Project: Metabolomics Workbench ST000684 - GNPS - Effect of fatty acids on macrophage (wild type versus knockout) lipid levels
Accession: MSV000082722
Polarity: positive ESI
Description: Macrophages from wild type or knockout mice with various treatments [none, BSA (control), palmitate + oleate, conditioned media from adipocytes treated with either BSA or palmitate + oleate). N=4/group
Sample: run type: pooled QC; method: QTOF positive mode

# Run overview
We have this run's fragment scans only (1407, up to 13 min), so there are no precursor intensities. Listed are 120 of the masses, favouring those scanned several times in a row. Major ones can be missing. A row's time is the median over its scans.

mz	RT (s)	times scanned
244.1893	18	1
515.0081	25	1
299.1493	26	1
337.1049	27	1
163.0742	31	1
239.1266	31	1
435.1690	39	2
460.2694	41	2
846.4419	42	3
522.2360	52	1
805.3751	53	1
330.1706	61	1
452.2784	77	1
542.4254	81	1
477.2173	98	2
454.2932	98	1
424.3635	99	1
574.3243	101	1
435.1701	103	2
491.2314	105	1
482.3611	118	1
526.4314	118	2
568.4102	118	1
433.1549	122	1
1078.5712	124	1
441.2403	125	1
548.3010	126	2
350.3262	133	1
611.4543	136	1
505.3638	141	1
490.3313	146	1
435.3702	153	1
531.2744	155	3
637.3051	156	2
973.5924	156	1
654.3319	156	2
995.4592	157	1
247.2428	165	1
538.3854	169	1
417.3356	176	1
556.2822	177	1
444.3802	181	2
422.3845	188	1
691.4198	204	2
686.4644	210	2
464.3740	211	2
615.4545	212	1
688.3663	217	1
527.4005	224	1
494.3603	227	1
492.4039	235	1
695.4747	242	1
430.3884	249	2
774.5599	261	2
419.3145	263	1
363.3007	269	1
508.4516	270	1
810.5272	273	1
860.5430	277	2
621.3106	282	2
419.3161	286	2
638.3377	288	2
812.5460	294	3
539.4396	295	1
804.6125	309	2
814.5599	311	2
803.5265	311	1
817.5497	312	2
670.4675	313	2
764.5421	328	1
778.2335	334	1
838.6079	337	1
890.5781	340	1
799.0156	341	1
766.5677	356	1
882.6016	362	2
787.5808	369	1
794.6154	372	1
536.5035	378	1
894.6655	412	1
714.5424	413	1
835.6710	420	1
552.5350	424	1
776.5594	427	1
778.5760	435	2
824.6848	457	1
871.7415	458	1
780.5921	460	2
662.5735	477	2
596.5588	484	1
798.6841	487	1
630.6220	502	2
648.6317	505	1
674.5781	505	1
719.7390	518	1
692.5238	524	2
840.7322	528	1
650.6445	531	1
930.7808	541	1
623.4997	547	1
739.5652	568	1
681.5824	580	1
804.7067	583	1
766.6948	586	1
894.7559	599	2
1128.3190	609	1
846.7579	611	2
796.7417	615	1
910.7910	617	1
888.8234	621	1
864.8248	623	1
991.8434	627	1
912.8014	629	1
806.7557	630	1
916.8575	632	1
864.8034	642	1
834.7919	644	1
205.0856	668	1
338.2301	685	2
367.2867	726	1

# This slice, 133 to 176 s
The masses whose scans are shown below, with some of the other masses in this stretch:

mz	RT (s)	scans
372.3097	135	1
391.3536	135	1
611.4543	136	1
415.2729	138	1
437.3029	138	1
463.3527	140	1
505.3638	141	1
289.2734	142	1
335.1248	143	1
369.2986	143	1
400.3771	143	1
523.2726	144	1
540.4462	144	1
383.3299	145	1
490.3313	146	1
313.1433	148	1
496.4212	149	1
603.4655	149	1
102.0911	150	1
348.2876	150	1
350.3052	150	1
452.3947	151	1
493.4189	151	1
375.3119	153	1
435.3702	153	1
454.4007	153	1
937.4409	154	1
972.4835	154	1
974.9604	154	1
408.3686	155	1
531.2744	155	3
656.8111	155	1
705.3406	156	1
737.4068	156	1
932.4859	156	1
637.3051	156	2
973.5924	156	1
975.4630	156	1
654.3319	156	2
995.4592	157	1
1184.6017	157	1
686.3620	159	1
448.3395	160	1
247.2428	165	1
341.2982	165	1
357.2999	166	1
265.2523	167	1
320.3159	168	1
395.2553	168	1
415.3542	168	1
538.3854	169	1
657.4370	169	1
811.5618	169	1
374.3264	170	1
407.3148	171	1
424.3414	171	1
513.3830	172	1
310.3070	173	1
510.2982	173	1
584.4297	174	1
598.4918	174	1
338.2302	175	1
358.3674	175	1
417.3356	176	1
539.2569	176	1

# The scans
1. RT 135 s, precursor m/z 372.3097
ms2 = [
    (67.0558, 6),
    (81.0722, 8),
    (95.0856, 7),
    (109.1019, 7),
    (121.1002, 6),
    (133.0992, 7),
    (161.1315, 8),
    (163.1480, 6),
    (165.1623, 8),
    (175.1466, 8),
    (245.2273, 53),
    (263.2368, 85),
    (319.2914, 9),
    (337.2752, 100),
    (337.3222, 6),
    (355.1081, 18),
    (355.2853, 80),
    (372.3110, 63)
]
[M+NH4]+ of MG 18:2, C21H38O4. (p = 0.96).
Assigned peaks:
  372.3110 C21H42NO4+ precursor
  355.2853 C21H39O4+ (NH3 lost)
  337.2752 C21H37O3+ (H2O + NH3 lost)
  263.2368 C18H31O+
  245.2273 C18H29+
  163.1480 C12H19+
  161.1315 C12H17+
  121.1002 C9H13+
  109.1019 C8H13+
  95.0856 C7H11+

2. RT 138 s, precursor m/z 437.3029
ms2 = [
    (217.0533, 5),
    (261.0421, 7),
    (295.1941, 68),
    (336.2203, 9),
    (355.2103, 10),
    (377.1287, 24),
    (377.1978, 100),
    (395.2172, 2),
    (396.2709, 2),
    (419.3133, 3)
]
Ion formula probably C27H42NaO3+. This ion alone may not settle the call.

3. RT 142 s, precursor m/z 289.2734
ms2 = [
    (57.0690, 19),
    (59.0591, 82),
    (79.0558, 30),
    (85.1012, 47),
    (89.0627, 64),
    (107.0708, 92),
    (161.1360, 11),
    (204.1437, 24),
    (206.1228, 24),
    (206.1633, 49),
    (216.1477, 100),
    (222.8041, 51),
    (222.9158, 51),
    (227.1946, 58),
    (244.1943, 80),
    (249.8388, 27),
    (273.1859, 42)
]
Low-mass fragments fit 107.0708 C4H11O3+, 85.1012 C6H13+, 57.0690 C4H9+. Formula: undetermined. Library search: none.

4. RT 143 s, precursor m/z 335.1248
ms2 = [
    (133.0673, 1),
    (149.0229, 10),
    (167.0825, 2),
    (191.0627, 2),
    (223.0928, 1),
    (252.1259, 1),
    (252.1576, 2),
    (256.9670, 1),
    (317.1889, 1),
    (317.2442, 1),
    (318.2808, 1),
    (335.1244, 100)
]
Likely Benzyl butyl phthalate, CCCCOC(=O)c1ccccc1C(=O)OCc1ccccc1 or a close isomer (C19H20O4, [M+Na]+). This ion alone may not settle the call. (p = 0.76).
Assigned peaks:
  335.1244 C19H20NaO4+ precursor
  149.0229 C8H5O3+

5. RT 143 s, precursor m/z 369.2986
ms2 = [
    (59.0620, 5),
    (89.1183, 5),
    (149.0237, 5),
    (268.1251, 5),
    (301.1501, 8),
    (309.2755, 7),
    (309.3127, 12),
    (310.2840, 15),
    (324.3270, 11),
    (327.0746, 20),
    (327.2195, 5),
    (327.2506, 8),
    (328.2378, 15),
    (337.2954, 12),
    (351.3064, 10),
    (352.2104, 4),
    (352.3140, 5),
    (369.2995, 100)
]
Precursor loses C3H6 to 327.2506, C2H4O2 to 309.2755. Formula: undetermined. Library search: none.

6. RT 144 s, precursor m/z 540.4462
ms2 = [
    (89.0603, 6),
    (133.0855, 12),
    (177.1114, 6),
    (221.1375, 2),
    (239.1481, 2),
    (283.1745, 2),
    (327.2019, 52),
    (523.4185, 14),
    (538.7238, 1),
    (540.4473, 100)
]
C28H62NO8+; most likely C28H58O8 as [M+NH4]+. No structure assigned. (p = 0.87).
Assigned peaks:
  540.4473 C28H62NO8+ precursor
  523.4185 C28H59O8+ (NH3 lost)
  327.2019 C14H31O8+
  283.1745 C12H27O7+
Chance of each structure for C28H58O8 [M+NH4]+:
  CCCCCCCCCCCCCCOCCOCCOCCOCCOCCOCCOCCO: 26%
  CCCCCCCCCCCCC(C)OCCOCCOCCOCCOCCOCCOCCO (in silico): 6%
  not listed: 68%

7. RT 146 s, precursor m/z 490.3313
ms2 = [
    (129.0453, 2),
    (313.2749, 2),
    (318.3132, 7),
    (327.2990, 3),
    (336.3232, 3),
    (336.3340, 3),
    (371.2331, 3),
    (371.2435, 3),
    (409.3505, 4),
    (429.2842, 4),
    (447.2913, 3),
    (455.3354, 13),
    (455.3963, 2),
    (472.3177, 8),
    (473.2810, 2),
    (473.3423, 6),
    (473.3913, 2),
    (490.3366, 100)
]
Precursor loses H2O to 472.3177. Formula: undetermined. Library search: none.

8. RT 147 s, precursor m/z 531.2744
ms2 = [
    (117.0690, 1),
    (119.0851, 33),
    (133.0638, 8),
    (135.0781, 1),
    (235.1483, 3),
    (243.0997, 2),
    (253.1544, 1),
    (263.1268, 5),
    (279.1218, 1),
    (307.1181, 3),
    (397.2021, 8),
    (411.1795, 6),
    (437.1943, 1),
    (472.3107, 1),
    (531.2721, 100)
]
Ion formula probably C33H39O6+. This ion alone may not settle the call. (p = 0.80).
Assigned peaks:
  531.2721 C33H39O6+ precursor
  411.1795 C24H27O6+
  397.2021 C24H29O5+
  307.1181 C16H19O6+
  263.1268 C15H19O4+
  235.1483 C18H19+
  133.0638 C9H9O+
  119.0851 C9H11+

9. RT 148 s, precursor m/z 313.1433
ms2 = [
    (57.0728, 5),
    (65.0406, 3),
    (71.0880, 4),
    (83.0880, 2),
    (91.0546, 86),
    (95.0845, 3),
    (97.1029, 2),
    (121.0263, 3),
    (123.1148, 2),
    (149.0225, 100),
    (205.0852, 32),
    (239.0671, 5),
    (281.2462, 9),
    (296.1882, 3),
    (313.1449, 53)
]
Likely Benzyl butyl phthalate, CCCCOC(=O)c1ccccc1C(=O)OCc1ccccc1 or a close isomer (C19H20O4, [M+H]+). (p = 0.80). Class: Benzene and substituted derivatives.
Assigned peaks:
  313.1449 C19H21O4+ precursor
  205.0852 C12H13O3+
  149.0225 C8H5O3+
  91.0546 C7H7+
Chance of each structure for C19H20O4 [M+H]+:
  Benzyl butyl phthalate, CCCCOC(=O)c1ccccc1C(=O)OCc1ccccc1: 44%
  not listed: 56%

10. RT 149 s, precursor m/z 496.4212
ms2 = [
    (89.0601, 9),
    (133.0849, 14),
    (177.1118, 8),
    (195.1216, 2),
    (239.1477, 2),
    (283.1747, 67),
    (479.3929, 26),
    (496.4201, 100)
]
C26H58NO7+; most likely C26H54O7 as [M+NH4]+. No structure assigned. (p = 0.99).
Assigned peaks:
  496.4201 C26H58NO7+ precursor
  479.3929 C26H55O7+ (NH3 lost)
  283.1747 C12H27O7+

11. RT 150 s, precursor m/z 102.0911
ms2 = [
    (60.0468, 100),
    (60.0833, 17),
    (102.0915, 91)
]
Ion formula probably C5H12NO+.

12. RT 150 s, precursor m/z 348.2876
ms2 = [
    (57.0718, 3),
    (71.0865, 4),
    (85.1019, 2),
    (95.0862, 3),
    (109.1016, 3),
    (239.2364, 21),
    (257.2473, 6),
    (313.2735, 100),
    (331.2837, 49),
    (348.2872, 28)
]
Ion formula probably C20H39NNaO2+. This ion alone may not settle the call. (p = 0.73).
Assigned peaks:
  348.2872 C20H39NNaO2+ precursor
  257.2473 C16H33O2+ (C4H6NNa lost)
  239.2364 C16H31O+

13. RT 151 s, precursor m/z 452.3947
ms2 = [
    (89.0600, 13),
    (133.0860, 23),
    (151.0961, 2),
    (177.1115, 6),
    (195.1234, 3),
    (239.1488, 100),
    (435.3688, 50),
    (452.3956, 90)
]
C24H54NO6+; most likely C24H50O6 as [M+NH4]+. No structure assigned. (p = 0.98). Class: Organooxygen compounds.
Assigned peaks:
  452.3956 C24H54NO6+ precursor
  435.3688 C24H51O6+ (NH3 lost)
  239.1488 C10H23O6+
Chance of each structure for C24H50O6 [M+NH4]+:
  CCCCCCCCCCCCCCOCCOCCOCCOCCOCCO: 43%
  CCCCCCCCCCCCC(C)OCCOCCOCCOCCOCCO (in silico): 5%
  not listed: 52%

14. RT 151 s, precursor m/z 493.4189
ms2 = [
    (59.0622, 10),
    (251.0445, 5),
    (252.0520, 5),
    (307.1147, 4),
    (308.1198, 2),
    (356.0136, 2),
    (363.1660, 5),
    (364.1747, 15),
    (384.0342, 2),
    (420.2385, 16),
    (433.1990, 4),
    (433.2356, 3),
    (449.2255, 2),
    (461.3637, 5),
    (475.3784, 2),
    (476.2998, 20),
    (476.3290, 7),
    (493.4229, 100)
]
Ion formula probably C26H57N2O6+. This ion alone may not settle the call.

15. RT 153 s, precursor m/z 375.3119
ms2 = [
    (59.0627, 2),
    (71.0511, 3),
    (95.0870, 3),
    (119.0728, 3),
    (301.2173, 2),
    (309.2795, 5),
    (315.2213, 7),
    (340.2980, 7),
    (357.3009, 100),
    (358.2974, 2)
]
Ion formula probably C21H43O5+. This ion alone may not settle the call. (p = 0.51).
Assigned peaks:
  357.3009 C21H41O4+ (H2O lost)
  309.2795 C20H37O2+

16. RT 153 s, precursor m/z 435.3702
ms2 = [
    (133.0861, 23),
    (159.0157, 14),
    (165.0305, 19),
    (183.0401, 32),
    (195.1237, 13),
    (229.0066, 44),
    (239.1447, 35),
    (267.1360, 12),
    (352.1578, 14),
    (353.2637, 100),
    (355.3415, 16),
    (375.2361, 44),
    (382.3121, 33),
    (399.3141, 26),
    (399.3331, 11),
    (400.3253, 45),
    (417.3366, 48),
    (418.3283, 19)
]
Low-mass fragments fit 133.0861 C6H13O3+. Often a marker: 133.0861 (polyethylene glycol unit); isomers are possible. Formula: undetermined. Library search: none.

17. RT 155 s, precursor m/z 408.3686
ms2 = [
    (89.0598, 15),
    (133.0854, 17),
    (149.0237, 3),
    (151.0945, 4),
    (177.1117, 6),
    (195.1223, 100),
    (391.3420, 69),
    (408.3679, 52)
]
[M+NH4]+ of C22H46O5; a weak lead is 2-[2-[2-(2-tetradecoxyethoxy)ethoxy]ethoxy]ethanol, CCCCCCCCCCCCCCOCCOCCOCCOCCO or something close to it. (p = 0.51).
Assigned peaks:
  408.3679 C22H50NO5+ precursor
  391.3420 C22H47O5+ (NH3 lost)
  195.1223 C8H19O5+

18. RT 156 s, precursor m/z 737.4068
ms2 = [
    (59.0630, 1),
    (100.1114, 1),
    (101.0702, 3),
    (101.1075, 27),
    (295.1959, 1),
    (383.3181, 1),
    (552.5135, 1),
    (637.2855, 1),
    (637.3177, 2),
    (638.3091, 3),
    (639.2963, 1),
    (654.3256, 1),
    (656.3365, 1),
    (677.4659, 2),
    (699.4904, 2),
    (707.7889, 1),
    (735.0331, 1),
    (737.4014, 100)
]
Low-mass fragments fit 101.1075 C5H13N2+, 101.0702 C4H9N2O+. Formula: undetermined. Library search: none.

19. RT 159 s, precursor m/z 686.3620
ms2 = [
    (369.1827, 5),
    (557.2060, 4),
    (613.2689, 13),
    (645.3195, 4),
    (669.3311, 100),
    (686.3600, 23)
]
Precursor loses NH3 to 669.3311. Formula candidates: C30H56NO16+, score 0.40. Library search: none.

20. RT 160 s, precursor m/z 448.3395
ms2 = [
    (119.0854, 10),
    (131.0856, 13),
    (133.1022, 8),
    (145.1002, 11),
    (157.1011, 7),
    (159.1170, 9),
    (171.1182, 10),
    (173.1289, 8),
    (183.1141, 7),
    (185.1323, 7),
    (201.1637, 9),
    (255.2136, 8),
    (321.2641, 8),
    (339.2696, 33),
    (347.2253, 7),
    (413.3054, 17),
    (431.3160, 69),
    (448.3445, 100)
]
Probably MG 24:6, C27H42O4, as [M+NH4]+. (p = 0.71).
Assigned peaks:
  448.3445 C27H46NO4+ precursor
  431.3160 C27H43O4+ (NH3 lost)
  413.3054 C27H41O3+ (H2O + NH3 lost)
  339.2696 C24H35O+
  321.2641 C20H35NO2+•
  201.1637 C15H21+
  185.1323 C14H17+
  159.1170 C12H15+
  157.1011 C12H13+
  145.1002 C11H13+
  131.0856 C10H11+
  119.0854 C9H11+

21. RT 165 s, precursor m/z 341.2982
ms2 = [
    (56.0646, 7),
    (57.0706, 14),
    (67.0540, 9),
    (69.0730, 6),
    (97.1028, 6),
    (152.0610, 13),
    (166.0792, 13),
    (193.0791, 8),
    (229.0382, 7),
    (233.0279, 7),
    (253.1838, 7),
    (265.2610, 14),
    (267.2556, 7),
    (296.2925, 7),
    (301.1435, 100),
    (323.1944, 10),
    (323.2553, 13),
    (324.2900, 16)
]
Low-mass fragments fit 67.0540 C5H7+, 57.0706 C4H9+. Formula: undetermined. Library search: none.

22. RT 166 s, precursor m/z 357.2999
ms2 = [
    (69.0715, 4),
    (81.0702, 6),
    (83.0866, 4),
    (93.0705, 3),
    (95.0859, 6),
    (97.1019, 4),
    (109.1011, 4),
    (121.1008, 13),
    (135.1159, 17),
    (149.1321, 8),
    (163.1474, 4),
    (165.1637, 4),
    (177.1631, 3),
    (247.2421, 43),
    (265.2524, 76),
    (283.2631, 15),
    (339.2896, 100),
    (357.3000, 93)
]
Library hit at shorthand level: MG 18:1 | C21H40O4 | [M+H]+.
Assigned peaks:
  357.3000 C21H41O4+ precursor
  339.2896 C21H39O3+ (H2O lost)
  283.2631 C18H35O2+ (C3H6O2 lost)
  265.2524 C18H33O+ (C3H8O3 lost)
  247.2421 C18H31+
  177.1631 C13H21+
  165.1637 C12H21+
  163.1474 C12H19+
  149.1321 C11H17+
  135.1159 C10H15+
  121.1008 C9H13+
  109.1011 C8H13+
  97.1019 C7H13+
  95.0859 C7H11+
  93.0705 C7H9+
  81.0702 C6H9+

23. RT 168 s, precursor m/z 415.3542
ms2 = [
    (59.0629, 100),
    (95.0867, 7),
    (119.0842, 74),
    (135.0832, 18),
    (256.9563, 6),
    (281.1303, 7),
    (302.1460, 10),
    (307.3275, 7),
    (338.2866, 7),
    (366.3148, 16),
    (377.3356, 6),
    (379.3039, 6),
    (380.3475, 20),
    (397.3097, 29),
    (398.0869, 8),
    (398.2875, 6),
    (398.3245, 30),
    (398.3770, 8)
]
Composition C23H47N2O4+; not identified further. This ion alone may not settle the call.

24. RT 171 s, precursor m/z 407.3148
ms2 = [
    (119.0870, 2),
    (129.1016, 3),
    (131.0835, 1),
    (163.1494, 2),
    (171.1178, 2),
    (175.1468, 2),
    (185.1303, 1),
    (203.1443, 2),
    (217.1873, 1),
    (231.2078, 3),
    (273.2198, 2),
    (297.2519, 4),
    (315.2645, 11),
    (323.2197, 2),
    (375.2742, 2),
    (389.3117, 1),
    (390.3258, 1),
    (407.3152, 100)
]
Formula: undetermined. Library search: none.

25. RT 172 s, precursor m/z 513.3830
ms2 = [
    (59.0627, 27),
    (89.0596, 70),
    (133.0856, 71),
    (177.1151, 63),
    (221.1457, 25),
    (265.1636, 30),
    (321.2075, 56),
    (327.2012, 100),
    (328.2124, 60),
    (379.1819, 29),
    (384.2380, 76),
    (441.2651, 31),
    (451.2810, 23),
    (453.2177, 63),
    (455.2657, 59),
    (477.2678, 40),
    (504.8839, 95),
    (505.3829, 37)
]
Low-mass fragments fit 89.0596 C4H9O2+. Often a marker: 89.0596 (polyethylene glycol unit); isomers are possible. Formula: undetermined. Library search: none.

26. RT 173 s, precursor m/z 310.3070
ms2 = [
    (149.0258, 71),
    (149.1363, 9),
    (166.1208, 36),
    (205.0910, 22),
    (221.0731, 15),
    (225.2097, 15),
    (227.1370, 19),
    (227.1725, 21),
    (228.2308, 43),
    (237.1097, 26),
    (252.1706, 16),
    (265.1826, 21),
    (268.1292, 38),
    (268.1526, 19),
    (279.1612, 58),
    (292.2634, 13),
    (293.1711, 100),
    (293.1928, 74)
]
Formula: undetermined. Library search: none.

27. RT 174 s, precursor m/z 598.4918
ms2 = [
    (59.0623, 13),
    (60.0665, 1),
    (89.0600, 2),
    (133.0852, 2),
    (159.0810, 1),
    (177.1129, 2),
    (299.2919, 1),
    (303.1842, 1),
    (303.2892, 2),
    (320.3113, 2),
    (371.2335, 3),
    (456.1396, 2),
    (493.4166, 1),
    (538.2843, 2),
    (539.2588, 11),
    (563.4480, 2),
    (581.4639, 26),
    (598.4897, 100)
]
Ion formula probably C31H68NO9+. A better scan would help confirm this. (p = 0.69).
Assigned peaks:
  598.4897 C31H68NO9+ precursor
  581.4639 C31H65O9+ (NH3 lost)
  563.4480 C31H63O8+ (H2O + NH3 lost)
  303.2892 C18H39O3+
  159.0810 C11H11O+
Chance of each structure for C31H64O9 [M+NH4]+:
  CCCCCCCCCCCCCCCOCCOCCOCCOCCOCCOCCOCCOCCO: 29%
  CC(C)CCCC(C)CCCC(C)CCOCCOCCOCCOCCOCCOCCOCCOCCO: 3%
  not listed: 68%

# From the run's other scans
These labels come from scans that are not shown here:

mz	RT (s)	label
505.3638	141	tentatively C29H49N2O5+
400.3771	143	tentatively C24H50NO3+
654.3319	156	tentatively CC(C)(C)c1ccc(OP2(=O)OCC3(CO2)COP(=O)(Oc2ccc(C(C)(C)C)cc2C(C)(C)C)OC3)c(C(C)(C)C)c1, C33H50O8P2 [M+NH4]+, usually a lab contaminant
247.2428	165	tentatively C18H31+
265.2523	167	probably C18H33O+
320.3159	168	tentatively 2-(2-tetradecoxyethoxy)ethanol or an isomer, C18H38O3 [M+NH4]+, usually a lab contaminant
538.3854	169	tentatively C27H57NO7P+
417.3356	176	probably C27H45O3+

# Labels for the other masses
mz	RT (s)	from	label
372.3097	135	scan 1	MG 18:2, C21H38O4 [M+NH4]+
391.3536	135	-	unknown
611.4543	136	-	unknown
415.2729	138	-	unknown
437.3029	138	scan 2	tentatively C27H42NaO3+
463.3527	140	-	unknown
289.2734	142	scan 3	unknown
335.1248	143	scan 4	likely Benzyl butyl phthalate or an isomer, C19H20O4 [M+Na]+, usually a lab contaminant
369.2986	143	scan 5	unknown
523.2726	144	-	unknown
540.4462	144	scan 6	probably C28H58O8 [M+NH4]+
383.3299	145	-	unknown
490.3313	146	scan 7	unknown
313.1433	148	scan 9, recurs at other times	likely Benzyl butyl phthalate or an isomer, C19H20O4 [M+H]+, usually a lab contaminant (perhaps background, or a peak's tail)
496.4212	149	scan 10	probably C26H54O7 [M+NH4]+
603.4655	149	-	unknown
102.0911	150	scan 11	tentatively C5H12NO+
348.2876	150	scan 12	tentatively C20H39NNaO2+
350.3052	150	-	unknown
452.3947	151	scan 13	probably C24H50O6 [M+NH4]+
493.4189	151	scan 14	tentatively C26H57N2O6+
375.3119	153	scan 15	tentatively C21H43O5+
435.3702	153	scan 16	unknown
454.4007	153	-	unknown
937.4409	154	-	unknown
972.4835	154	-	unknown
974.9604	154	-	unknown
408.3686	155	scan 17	tentatively 2-[2-[2-(2-tetradecoxyethoxy)ethoxy]ethoxy]ethanol or an isomer, C22H46O5 [M+NH4]+, usually a lab contaminant
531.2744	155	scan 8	tentatively C33H39O6+
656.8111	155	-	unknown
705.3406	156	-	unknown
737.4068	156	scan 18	unknown
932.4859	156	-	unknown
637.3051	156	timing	probably [M+H]+ of the molecule that gives 654.3319 (C33H50O8P2), usually a lab contaminant
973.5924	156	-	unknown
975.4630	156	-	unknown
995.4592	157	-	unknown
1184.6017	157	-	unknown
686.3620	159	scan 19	unknown
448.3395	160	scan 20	likely MG 24:6, C27H42O4 [M+NH4]+
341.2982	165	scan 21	unknown
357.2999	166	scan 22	putatively MG 18:1, C21H40O4 [M+H]+
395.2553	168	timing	probably [M+K]+ of the molecule that gives 357.2999 (putatively MG 18:1)
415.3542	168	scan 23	probably C23H47N2O4+
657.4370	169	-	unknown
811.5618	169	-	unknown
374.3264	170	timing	probably [M+NH4]+ of the molecule that gives 357.2999 (putatively MG 18:1)
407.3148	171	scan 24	unknown
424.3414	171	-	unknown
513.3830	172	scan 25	unknown
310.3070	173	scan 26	unknown
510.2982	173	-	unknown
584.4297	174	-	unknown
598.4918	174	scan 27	tentatively C31H68NO9+
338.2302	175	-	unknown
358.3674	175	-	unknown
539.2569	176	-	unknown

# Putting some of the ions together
- At 156 s, 2 masses probably come from one molecule, tentatively CC(C)(C)c1ccc(OP2(=O)OCC3(CO2)COP(=O)(Oc2ccc(C(C)(C)C)cc2C(C)(C)C)OC3)c(C(C)(C)C)c1 (C33H50O8P2), usually a lab contaminant: 654.3319 [M+NH4]+ and 637.3051 [M+H]+.
- At 166 s, 3 masses probably come from one molecule, putatively MG 18:1 (C21H40O4): 357.2999 [M+H]+, 374.3264 [M+NH4]+ and 395.2553 [M+K]+.